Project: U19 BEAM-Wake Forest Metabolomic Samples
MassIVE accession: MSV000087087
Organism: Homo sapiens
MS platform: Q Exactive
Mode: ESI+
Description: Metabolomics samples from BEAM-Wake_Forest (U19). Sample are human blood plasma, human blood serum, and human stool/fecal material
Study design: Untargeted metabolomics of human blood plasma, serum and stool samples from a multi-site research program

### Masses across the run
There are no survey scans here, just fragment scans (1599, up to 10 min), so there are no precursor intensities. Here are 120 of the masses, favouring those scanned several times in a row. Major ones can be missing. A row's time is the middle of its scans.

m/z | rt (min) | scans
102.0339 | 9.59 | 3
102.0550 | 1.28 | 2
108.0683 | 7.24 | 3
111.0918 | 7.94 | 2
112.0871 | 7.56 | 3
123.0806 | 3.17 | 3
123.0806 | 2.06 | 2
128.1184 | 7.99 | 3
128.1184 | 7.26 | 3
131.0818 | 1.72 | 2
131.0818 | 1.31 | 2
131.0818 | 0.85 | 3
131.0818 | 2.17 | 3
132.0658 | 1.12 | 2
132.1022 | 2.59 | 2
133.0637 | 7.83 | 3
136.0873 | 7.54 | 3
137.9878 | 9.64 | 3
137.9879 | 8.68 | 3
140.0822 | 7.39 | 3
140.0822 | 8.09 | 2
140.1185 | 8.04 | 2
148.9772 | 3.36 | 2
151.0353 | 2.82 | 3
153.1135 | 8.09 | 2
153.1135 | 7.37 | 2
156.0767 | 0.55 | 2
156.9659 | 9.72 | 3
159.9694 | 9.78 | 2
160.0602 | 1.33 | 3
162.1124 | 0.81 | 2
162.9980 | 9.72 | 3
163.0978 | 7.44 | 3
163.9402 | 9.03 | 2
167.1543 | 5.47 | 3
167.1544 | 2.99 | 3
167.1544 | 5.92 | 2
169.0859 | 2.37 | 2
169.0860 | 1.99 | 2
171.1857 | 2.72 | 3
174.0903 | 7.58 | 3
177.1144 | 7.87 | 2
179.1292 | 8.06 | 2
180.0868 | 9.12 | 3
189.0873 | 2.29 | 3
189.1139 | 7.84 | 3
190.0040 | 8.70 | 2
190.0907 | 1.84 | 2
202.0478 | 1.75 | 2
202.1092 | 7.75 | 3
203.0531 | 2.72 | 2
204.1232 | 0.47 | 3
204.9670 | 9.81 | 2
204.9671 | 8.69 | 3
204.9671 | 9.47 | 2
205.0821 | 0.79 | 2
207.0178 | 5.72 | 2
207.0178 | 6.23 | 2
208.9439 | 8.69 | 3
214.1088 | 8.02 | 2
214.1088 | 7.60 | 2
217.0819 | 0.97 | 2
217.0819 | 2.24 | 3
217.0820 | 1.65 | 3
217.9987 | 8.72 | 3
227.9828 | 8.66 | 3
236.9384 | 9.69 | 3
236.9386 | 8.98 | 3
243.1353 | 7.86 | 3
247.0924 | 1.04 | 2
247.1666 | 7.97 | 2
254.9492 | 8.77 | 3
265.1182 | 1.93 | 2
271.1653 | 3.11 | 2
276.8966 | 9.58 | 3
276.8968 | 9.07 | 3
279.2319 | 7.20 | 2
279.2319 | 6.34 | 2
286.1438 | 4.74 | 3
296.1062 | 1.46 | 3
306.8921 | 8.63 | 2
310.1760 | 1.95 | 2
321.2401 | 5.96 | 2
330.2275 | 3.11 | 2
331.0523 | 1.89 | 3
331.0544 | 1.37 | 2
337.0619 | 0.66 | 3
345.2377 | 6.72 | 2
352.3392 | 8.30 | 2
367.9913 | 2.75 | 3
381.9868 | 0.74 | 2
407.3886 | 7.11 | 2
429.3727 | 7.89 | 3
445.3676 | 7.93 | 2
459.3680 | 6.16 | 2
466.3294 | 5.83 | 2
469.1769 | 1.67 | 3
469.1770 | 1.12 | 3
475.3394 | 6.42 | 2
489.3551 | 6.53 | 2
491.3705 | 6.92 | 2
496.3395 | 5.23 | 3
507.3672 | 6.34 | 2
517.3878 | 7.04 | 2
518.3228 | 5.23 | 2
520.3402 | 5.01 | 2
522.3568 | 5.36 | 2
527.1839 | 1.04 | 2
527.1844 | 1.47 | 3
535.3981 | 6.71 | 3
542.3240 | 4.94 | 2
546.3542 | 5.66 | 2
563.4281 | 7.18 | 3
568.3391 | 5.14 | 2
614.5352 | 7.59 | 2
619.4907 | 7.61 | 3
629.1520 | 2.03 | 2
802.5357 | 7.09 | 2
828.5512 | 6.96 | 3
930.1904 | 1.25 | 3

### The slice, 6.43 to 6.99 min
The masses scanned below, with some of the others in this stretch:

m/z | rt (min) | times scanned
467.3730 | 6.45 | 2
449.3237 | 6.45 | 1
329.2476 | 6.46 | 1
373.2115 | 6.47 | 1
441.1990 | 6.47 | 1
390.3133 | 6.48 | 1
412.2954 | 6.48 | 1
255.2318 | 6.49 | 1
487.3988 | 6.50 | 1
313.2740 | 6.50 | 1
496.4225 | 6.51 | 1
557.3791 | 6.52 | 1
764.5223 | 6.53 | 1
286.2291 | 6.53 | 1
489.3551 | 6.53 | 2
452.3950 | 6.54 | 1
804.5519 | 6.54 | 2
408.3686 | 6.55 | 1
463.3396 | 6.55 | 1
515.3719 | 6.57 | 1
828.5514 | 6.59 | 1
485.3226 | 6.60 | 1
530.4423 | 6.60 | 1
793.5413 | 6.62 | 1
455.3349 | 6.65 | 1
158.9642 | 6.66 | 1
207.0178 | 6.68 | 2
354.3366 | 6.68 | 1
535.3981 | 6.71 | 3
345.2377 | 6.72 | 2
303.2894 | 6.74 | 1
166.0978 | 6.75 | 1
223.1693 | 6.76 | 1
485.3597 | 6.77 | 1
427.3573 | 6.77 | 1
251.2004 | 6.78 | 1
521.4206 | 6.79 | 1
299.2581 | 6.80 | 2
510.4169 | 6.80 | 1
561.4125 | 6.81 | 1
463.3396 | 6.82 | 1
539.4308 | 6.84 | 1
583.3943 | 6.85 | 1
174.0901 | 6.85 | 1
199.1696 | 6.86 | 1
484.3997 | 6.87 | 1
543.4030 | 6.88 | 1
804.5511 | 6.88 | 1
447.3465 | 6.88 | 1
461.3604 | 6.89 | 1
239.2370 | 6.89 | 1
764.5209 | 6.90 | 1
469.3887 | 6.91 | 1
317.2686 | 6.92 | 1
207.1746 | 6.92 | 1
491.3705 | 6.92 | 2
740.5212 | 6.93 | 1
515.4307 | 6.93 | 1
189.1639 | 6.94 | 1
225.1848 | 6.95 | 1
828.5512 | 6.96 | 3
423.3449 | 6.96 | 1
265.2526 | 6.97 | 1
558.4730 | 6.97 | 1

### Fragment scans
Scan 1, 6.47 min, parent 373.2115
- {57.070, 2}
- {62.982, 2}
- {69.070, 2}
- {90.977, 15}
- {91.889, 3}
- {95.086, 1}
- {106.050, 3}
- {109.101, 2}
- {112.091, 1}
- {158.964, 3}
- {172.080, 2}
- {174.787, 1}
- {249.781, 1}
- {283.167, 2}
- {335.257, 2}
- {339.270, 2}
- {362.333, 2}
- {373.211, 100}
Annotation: Fragments with one fitting formula: 109.101 C8H13+, 106.050 C3H8NO3+, 95.086 C7H11+, 69.070 C5H9+, 57.070 C4H9+. No confident formula. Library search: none.

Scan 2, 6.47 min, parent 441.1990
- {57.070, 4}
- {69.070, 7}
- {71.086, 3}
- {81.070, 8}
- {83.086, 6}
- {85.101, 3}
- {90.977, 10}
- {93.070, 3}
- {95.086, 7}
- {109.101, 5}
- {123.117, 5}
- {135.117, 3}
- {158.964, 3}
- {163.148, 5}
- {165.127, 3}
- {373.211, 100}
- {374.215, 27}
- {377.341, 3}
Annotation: Fragments with one fitting formula: 163.148 C12H19+, 95.086 C7H11+, 83.086 C6H11+, 81.070 C6H9+, 69.070 C5H9+. No confident formula. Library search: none.

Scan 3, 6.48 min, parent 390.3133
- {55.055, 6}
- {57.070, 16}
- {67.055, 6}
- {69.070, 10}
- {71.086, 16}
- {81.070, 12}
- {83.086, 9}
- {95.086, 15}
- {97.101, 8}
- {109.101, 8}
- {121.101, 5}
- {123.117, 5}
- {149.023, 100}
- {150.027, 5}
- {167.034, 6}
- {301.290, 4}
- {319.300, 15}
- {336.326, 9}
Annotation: Fragments with one fitting formula: 123.117 C9H15+, 121.101 C9H13+, 109.101 C8H13+, 97.101 C7H13+, 95.086 C7H11+, 83.086 C6H11+, 81.070 C6H9+, 71.086 C5H11+, 69.070 C5H9+, 67.055 C5H7+, 57.070 C4H9+, 55.055 C4H7+. No confident formula. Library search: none.

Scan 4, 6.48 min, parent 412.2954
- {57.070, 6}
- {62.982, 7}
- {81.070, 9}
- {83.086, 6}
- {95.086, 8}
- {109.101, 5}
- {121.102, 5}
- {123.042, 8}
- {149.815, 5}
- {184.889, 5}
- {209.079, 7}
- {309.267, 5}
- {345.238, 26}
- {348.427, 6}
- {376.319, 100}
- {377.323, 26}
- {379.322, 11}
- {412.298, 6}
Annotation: Neutral losses: HCl to 376.319. Fragments with one fitting formula: 121.102 C9H13+, 109.101 C8H13+, 95.086 C7H11+, 83.086 C6H11+, 81.070 C6H9+, 57.070 C4H9+. No confident formula. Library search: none.

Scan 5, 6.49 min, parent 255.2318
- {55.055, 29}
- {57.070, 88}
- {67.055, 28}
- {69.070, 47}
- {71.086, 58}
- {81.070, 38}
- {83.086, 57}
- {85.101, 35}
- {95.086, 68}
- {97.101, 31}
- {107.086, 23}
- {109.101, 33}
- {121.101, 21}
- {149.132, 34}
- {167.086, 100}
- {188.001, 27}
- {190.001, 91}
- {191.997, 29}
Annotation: Ion formula C16H31O2+; adduct and structure open. Estimated probability 1.00.
Fragment ions: 55.055 = C4H7+; 57.070 = C4H9+; 67.055 = C5H7+; 69.070 = C5H9+; 71.086 = C5H11+; 81.070 = C6H9+; 83.086 = C6H11+; 85.101 = C6H13+; 95.086 = C7H11+; 97.101 = C7H13+; 107.086 = C8H11+; 109.101 = C8H13+; 121.101 = C9H13+

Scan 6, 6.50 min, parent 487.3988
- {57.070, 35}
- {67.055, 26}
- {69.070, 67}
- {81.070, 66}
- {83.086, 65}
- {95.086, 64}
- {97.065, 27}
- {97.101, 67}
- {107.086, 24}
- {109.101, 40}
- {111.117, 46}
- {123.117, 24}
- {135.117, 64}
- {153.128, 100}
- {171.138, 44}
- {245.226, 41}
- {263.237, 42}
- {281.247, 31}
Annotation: Likely formula C28H54O6 ([M+H]+, ion C28H55O6+). Estimated probability 0.98.
Chance of each structure for C28H54O6 [M+H]+: CCCCCCCCC(O)C(CCCCCCCC(=O)O)OC(=O)CC(C)CCCC(C)(C)O (14%); CCCCCCCCC(OC(=O)CC(C)CCCC(C)(C)O)C(O)CCCCCCCC(=O)O (8%); something else (78%)
Fragment ions: 57.070 = C4H9+; 67.055 = C5H7+; 69.070 = C5H9+; 81.070 = C6H9+; 83.086 = C6H11+; 95.086 = C7H11+; 97.065 = C6H9O+; 97.101 = C7H13+; 107.086 = C8H11+; 109.101 = C8H13+; 111.117 = C8H15+; 123.117 = C9H15+; 135.117 = C10H15+; 153.128 = C10H17O+; 171.138 = C10H19O2+; 245.226 = C18H29+; 263.237 = C18H31O+; 281.247 = C18H33O2+

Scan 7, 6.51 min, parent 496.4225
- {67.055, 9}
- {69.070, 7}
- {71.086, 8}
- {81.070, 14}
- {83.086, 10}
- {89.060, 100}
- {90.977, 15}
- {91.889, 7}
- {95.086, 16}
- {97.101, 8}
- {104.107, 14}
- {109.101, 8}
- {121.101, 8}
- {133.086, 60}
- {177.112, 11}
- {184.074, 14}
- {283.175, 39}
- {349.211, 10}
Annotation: Tentative composition C26H58NO7+. Estimated probability 0.67.
Chance of each structure for C26H54O7 [M+NH4]+: 3,6,9,12,15,18-Hexaoxadotriacontan-1-ol, CCCCCCCCCCCCCCOCCOCCOCCOCCOCCOCCO (41%); something else (59%)
Fragment ions: 67.055 = C5H7+; 69.070 = C5H9+; 71.086 = C5H11+; 81.070 = C6H9+; 83.086 = C6H11+; 95.086 = C7H11+; 97.101 = C7H13+; 109.101 = C8H13+; 121.101 = C9H13+; 283.175 = C12H27O7+

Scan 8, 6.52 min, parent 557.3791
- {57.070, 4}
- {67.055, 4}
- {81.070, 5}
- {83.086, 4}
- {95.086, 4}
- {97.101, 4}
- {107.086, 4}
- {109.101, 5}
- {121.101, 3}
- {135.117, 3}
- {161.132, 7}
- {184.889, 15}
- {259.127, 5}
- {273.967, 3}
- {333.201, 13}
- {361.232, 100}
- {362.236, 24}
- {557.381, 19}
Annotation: Fragments with one fitting formula: 161.132 C12H17+, 109.101 C8H13+. No confident formula. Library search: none.

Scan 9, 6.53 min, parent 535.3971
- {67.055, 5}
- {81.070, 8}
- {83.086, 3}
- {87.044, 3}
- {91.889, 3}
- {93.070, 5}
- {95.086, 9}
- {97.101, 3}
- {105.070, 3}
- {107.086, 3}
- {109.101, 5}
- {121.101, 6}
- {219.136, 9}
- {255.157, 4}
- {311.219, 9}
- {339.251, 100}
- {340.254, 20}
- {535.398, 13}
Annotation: Fragments with one fitting formula: 121.101 C9H13+, 109.101 C8H13+, 95.086 C7H11+, 81.070 C6H9+. No confident formula. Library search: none.

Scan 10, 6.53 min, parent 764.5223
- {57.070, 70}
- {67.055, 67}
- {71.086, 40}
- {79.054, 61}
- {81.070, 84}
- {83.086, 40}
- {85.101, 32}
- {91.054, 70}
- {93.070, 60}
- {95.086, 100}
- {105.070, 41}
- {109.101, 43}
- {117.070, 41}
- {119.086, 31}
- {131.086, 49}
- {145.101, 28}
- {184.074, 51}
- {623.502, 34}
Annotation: Ion formula C43H75NO8P+; adduct and structure open. Estimated probability 1.00.
Fragment ions: 57.070 = C4H9+; 67.055 = C5H7+; 71.086 = C5H11+; 79.054 = C6H7+; 81.070 = C6H9+; 83.086 = C6H11+; 85.101 = C6H13+; 91.054 = C7H7+; 93.070 = C7H9+; 95.086 = C7H11+; 105.070 = C8H9+; 109.101 = C8H13+; 117.070 = C9H9+; 119.086 = C9H11+; 131.086 = C10H11+; 145.101 = C11H13+; 184.074 = C5H15NO4P+

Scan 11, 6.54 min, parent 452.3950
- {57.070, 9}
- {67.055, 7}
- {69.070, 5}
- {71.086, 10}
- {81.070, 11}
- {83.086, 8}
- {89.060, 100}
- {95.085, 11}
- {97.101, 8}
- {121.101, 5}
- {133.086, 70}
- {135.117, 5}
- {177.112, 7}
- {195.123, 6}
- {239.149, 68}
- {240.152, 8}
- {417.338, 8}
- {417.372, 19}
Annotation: Likely formula C24H50O6 ([M+NH4]+, ion C24H54NO6+). Estimated probability 0.91.
Fragment ions: 57.070 = C4H9+; 67.055 = C5H7+; 69.070 = C5H9+; 71.086 = C5H11+; 81.070 = C6H9+; 83.086 = C6H11+; 95.085 = C7H11+; 97.101 = C7H13+; 121.101 = C9H13+; 135.117 = C10H15+; 195.123 = C8H19O5+; 239.149 = C10H23O6+

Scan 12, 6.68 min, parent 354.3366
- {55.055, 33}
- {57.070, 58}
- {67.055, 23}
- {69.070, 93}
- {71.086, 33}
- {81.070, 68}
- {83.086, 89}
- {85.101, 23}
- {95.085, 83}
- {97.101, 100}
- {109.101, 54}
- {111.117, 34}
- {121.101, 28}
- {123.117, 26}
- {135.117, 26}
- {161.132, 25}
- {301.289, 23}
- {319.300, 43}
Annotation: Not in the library, but it fragments like FA 22:1 amide offset by +15.9949 = +O. So [M+H]+ of C22H43NO2. The link is tentative.
Fragment ions: 55.055 = C4H7+; 57.070 = C4H9+; 67.055 = C5H7+; 69.070 = C5H9+; 71.086 = C5H11+; 81.070 = C6H9+; 83.086 = C6H11+; 85.101 = C6H13+; 95.085 = C7H11+; 97.101 = C7H13+; 109.101 = C8H13+; 111.117 = C8H15+; 121.101 = C9H13+; 123.117 = C9H15+; 135.117 = C10H15+; 319.300 = C22H39O+ (H2O + NH3 lost)

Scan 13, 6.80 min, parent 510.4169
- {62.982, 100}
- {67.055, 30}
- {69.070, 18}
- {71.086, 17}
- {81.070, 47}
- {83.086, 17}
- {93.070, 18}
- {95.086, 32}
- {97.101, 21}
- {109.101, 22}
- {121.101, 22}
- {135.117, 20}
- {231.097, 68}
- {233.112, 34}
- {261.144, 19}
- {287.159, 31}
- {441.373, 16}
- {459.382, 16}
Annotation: Fragments with one fitting formula: 135.117 C10H15+, 121.101 C9H13+, 109.101 C8H13+, 97.101 C7H13+, 95.086 C7H11+, 93.070 C7H9+, 83.086 C6H11+, 81.070 C6H9+, 71.086 C5H11+, 69.070 C5H9+, 67.055 C5H7+. No confident formula. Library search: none.

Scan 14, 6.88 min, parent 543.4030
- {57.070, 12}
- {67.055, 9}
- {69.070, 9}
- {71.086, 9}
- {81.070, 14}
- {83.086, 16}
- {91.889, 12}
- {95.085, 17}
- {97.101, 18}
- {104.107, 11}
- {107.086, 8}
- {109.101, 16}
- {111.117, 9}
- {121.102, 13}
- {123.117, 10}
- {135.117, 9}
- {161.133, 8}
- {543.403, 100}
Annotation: Tentative composition C34H55O5+. A better scan would help confirm this. Estimated probability 0.78.
Fragment ions: 57.070 = C4H9+; 67.055 = C5H7+; 69.070 = C5H9+; 71.086 = C5H11+; 81.070 = C6H9+; 83.086 = C6H11+; 95.085 = C7H11+; 97.101 = C7H13+; 107.086 = C8H11+; 109.101 = C8H13+; 111.117 = C8H15+; 121.102 = C9H13+; 123.117 = C9H15+; 135.117 = C10H15+; 161.133 = C12H17+; 543.403 = C34H55O5+ precursor

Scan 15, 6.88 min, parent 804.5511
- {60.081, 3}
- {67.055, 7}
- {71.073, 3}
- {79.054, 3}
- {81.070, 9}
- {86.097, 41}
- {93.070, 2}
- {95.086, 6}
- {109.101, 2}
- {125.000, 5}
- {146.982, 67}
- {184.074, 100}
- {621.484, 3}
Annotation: Tentative composition C44H80NNaO8P+. Estimated probability 0.88.
Fragment ions: 67.055 = C5H7+; 81.070 = C6H9+; 86.097 = C5H12N+; 95.086 = C7H11+; 146.982 = C2H5NaO4P+

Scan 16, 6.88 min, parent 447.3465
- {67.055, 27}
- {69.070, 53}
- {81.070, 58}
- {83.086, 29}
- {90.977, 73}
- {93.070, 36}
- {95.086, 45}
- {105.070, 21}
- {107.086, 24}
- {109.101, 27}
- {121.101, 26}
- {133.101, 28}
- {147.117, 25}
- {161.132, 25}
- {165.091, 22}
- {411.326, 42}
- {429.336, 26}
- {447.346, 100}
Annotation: Tentative composition C28H47O4+. Estimated probability 0.89.
Fragment ions: 67.055 = C5H7+; 69.070 = C5H9+; 81.070 = C6H9+; 83.086 = C6H11+; 93.070 = C7H9+; 95.086 = C7H11+; 105.070 = C8H9+; 107.086 = C8H11+; 109.101 = C8H13+; 121.101 = C9H13+; 133.101 = C10H13+; 147.117 = C11H15+; 161.132 = C12H17+; 165.091 = C10H13O2+; 411.326 = C28H43O2+ (2 H2O lost); 429.336 = C28H45O3+ (H2O lost); 447.346 = C28H47O4+ precursor

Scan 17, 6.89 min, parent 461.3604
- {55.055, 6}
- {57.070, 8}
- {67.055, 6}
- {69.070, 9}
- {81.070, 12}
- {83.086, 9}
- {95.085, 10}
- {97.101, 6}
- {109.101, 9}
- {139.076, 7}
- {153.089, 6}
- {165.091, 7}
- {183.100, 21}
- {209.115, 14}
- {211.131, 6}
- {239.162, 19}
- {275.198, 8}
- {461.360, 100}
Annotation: Fragments with one fitting formula: 139.076 C8H11O2+, 109.101 C8H13+, 97.101 C7H13+, 95.085 C7H11+, 83.086 C6H11+, 81.070 C6H9+, 69.070 C5H9+, 67.055 C5H7+, 57.070 C4H9+, 55.055 C4H7+. Formula candidates: C27H50NaO4+ 0.16. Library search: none.

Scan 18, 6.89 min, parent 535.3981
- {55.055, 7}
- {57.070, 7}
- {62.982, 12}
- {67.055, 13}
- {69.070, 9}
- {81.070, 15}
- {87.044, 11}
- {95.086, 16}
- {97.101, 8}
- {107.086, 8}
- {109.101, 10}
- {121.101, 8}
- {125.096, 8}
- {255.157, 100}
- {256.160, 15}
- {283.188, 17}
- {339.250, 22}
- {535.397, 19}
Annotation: Fragments with one fitting formula: 125.096 C8H13O+, 121.101 C9H13+, 109.101 C8H13+, 107.086 C8H11+, 97.101 C7H13+, 95.086 C7H11+, 87.044 C4H7O2+, 81.070 C6H9+, 69.070 C5H9+, 67.055 C5H7+, 57.070 C4H9+, 55.055 C4H7+. No confident formula. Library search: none.

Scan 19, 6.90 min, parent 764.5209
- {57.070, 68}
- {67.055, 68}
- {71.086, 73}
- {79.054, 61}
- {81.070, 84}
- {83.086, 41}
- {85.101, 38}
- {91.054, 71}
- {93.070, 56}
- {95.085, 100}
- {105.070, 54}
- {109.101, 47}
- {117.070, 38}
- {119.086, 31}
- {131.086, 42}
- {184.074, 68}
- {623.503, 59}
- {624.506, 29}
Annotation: Ion formula C43H75NO8P+; adduct and structure open. Estimated probability 1.00.
Fragment ions: 57.070 = C4H9+; 67.055 = C5H7+; 71.086 = C5H11+; 79.054 = C6H7+; 81.070 = C6H9+; 83.086 = C6H11+; 85.101 = C6H13+; 91.054 = C7H7+; 93.070 = C7H9+; 95.085 = C7H11+; 105.070 = C8H9+; 109.101 = C8H13+; 117.070 = C9H9+; 119.086 = C9H11+; 131.086 = C10H11+; 184.074 = C5H15NO4P+; 623.503 = C41H67O4+

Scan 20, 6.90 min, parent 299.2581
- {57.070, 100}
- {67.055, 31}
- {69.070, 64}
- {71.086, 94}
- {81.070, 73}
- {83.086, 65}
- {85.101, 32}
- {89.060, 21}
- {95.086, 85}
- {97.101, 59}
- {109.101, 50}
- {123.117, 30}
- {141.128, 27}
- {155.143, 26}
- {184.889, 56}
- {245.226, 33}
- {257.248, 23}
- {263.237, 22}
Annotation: Likely formula C18H34O3 ([M+H]+, ion C18H35O3+). Estimated probability 0.83.
Fragment ions: 57.070 = C4H9+; 67.055 = C5H7+; 69.070 = C5H9+; 71.086 = C5H11+; 81.070 = C6H9+; 83.086 = C6H11+; 85.101 = C6H13+; 95.086 = C7H11+; 97.101 = C7H13+; 109.101 = C8H13+; 123.117 = C9H15+; 141.128 = C9H17O+; 155.143 = C10H19O+; 245.226 = C18H29+ (3 H2O lost); 257.248 = C16H33O2+ (C2H2O lost); 263.237 = C18H31O+ (2 H2O lost)

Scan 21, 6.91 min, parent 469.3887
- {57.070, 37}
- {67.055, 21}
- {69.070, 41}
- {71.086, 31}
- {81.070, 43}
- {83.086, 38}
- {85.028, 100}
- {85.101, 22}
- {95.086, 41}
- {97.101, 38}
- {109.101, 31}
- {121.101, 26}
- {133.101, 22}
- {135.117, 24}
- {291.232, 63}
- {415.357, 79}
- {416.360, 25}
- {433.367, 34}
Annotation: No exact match. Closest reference: MG 24:1 ([M+H]+ 441.3938), shifted by +27.9949 (+CO). Formula C28H52O5, [M+H]+. The link is tentative.
Fragment ions: 57.070 = C4H9+; 67.055 = C5H7+; 69.070 = C5H9+; 71.086 = C5H11+; 81.070 = C6H9+; 83.086 = C6H11+; 85.028 = C4H5O2+; 85.101 = C6H13+; 95.086 = C7H11+; 97.101 = C7H13+; 109.101 = C8H13+; 121.101 = C9H13+; 133.101 = C10H13+; 135.117 = C10H15+

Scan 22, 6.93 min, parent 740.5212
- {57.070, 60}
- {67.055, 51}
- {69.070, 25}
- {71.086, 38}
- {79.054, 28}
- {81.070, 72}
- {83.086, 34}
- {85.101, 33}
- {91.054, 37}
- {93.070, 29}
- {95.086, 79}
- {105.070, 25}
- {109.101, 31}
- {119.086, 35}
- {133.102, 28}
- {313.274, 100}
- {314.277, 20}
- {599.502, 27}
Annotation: Ion formula C41H75NO8P+; adduct and structure open. Estimated probability 1.00. Likely class: Glycerophospholipids.
Fragment ions: 57.070 = C4H9+; 67.055 = C5H7+; 69.070 = C5H9+; 71.086 = C5H11+; 79.054 = C6H7+; 81.070 = C6H9+; 83.086 = C6H11+; 85.101 = C6H13+; 91.054 = C7H7+; 93.070 = C7H9+; 95.086 = C7H11+; 105.070 = C8H9+; 109.101 = C8H13+; 119.086 = C9H11+; 133.102 = C10H13+; 313.274 = C19H37O3+

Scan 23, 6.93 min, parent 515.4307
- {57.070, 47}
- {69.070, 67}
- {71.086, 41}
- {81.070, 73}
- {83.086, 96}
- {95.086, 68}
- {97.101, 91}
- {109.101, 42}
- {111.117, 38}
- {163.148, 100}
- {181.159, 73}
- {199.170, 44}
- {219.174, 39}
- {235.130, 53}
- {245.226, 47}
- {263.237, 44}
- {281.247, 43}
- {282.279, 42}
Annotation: Tentative composition C30H59O6+. Estimated probability 0.65.
Fragment ions: 57.070 = C4H9+; 69.070 = C5H9+; 71.086 = C5H11+; 81.070 = C6H9+; 83.086 = C6H11+; 95.086 = C7H11+; 97.101 = C7H13+; 109.101 = C8H13+; 111.117 = C8H15+; 163.148 = C12H19+; 181.159 = C12H21O+; 199.170 = C12H23O2+; 219.174 = C15H23O+; 245.226 = C18H29+; 263.237 = C18H31O+; 281.247 = C18H33O2+

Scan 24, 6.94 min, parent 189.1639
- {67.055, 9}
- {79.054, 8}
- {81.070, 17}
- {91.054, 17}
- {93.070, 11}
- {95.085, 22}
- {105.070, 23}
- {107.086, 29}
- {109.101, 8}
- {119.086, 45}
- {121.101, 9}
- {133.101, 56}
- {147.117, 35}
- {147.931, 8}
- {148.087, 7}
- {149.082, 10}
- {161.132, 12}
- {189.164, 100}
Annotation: Ion formula C14H21+; adduct and structure open. Estimated probability 1.00.
Fragment ions: 67.055 = C5H7+; 79.054 = C6H7+; 81.070 = C6H9+; 91.054 = C7H7+ (C7H14 lost); 93.070 = C7H9+ (C7H12 lost); 95.085 = C7H11+ (C7H10 lost); 105.070 = C8H9+ (C6H12 lost); 107.086 = C8H11+ (C6H10 lost); 109.101 = C8H13+ (C6H8 lost); 119.086 = C9H11+ (C5H10 lost); 121.101 = C9H13+ (C5H8 lost); 133.101 = C10H13+ (C4H8 lost); 147.117 = C11H15+ (C3H6 lost); 161.132 = C12H17+ (C2H4 lost); 189.164 = C14H21+ precursor

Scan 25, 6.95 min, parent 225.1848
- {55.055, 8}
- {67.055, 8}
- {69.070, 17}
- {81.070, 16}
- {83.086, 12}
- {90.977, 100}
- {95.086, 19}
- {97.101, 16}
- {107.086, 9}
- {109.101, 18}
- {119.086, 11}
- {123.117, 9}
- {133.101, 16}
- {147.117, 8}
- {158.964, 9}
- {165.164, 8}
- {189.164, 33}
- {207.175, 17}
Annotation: Ion formula C14H25O2+; adduct and structure open. Estimated probability 1.00.
Fragment ions: 55.055 = C4H7+; 67.055 = C5H7+; 69.070 = C5H9+; 81.070 = C6H9+; 83.086 = C6H11+; 95.086 = C7H11+; 97.101 = C7H13+; 107.086 = C8H11+; 109.101 = C8H13+; 119.086 = C9H11+; 123.117 = C9H15+; 147.117 = C11H15+; 165.164 = C12H21+ (C2H4O2 lost); 189.164 = C14H21+ (2 H2O lost); 207.175 = C14H23O+ (H2O lost)

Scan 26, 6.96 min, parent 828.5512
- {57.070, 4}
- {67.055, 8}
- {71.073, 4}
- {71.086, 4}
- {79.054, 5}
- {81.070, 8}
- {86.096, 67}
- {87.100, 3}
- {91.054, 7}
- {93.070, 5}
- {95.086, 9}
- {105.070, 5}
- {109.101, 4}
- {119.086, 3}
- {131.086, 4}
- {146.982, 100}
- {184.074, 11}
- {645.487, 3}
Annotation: Tentatively the lipid PC 38:6 (C46H80NO8P, [M+Na]+). Estimated probability 0.58.
Fragment ions: 67.055 = C5H7+; 71.086 = C5H11+; 79.054 = C6H7+; 81.070 = C6H9+; 86.096 = C5H12N+; 91.054 = C7H7+; 93.070 = C7H9+; 95.086 = C7H11+; 105.070 = C8H9+; 146.982 = C2H5NaO4P+

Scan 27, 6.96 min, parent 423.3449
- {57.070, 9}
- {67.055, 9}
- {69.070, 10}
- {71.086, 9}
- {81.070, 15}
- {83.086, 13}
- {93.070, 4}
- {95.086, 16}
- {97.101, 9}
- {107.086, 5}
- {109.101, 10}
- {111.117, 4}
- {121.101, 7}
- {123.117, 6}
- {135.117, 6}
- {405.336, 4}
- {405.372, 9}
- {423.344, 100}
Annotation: Tentative composition C24H48NaO4+. Estimated probability 0.70.
Fragment ions: 57.070 = C4H9+; 67.055 = C5H7+; 69.070 = C5H9+; 71.086 = C5H11+; 81.070 = C6H9+; 83.086 = C6H11+; 93.070 = C7H9+; 95.086 = C7H11+; 97.101 = C7H13+; 107.086 = C8H11+; 109.101 = C8H13+; 111.117 = C8H15+; 121.101 = C9H13+; 123.117 = C9H15+; 135.117 = C10H15+; 423.344 = C24H48NaO4+ precursor

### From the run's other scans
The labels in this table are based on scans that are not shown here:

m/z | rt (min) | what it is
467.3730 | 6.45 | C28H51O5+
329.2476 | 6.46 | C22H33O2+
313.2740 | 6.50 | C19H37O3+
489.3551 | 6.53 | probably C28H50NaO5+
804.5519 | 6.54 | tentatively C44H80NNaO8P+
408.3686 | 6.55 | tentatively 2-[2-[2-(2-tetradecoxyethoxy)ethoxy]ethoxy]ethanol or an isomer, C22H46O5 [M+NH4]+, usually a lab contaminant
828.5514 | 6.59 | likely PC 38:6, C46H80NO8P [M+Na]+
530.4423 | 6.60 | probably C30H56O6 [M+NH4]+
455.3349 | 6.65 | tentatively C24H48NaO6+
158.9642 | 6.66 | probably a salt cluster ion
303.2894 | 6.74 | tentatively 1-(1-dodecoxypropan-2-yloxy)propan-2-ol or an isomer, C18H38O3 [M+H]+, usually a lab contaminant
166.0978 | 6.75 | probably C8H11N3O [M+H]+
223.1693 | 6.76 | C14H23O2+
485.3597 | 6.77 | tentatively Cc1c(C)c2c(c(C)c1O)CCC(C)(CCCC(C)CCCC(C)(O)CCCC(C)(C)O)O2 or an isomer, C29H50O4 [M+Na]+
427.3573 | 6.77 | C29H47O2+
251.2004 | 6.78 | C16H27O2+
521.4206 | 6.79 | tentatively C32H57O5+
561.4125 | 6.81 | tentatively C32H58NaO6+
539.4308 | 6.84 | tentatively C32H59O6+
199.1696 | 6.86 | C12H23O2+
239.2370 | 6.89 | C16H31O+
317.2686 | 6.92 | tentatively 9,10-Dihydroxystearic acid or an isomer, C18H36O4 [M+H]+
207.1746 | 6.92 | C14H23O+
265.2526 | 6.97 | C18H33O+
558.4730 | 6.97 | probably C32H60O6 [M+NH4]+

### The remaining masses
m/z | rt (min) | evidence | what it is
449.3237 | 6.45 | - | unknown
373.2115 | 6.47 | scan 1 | unknown
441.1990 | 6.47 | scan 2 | unknown
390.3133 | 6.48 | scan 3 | unknown
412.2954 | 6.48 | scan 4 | unknown
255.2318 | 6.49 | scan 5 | C16H31O2+
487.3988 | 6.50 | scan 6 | probably C28H54O6 [M+H]+
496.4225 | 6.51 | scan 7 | tentatively C26H58NO7+
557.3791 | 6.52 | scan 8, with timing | probably [M+2Na-H]+ of the molecule that gives 530.4423 (C30H56O6)
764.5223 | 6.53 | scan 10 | C43H75NO8P+
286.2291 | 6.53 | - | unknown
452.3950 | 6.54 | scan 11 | probably C24H50O6 [M+NH4]+
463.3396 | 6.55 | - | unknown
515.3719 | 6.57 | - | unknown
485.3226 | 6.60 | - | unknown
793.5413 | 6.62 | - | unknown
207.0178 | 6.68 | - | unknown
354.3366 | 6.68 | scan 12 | probably C22H43NO2 [M+H]+
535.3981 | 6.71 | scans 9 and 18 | unknown
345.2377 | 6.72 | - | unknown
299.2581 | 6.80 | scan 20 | probably C18H34O3 [M+H]+
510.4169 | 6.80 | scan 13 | unknown
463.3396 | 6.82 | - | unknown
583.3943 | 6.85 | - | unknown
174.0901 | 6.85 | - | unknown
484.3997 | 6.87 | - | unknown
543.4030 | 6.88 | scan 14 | tentatively C34H55O5+
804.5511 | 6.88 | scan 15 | tentatively C44H80NNaO8P+
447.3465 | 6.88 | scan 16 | tentatively C28H47O4+
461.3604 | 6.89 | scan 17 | unknown
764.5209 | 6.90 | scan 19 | C43H75NO8P+
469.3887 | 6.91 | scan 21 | probably C28H52O5 [M+H]+
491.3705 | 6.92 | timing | probably [M+Na]+ of the molecule that gives 469.3887 (C28H52O5)
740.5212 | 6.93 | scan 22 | C41H75NO8P+
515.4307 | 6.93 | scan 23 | tentatively C30H59O6+
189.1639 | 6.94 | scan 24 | C14H21+
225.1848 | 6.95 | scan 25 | C14H25O2+
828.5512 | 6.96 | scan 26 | tentatively PC 38:6, C46H80NO8P [M+Na]+
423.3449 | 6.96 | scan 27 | tentatively C24H48NaO4+

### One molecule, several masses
- At 6.60 min, 2 masses probably come from one molecule, C30H56O6: 530.4423 [M+NH4]+ and 557.3791 [M+2Na-H]+.
- At 6.91 min, 2 masses probably come from one molecule, C28H52O5: 469.3887 [M+H]+ and 491.3705 [M+Na]+.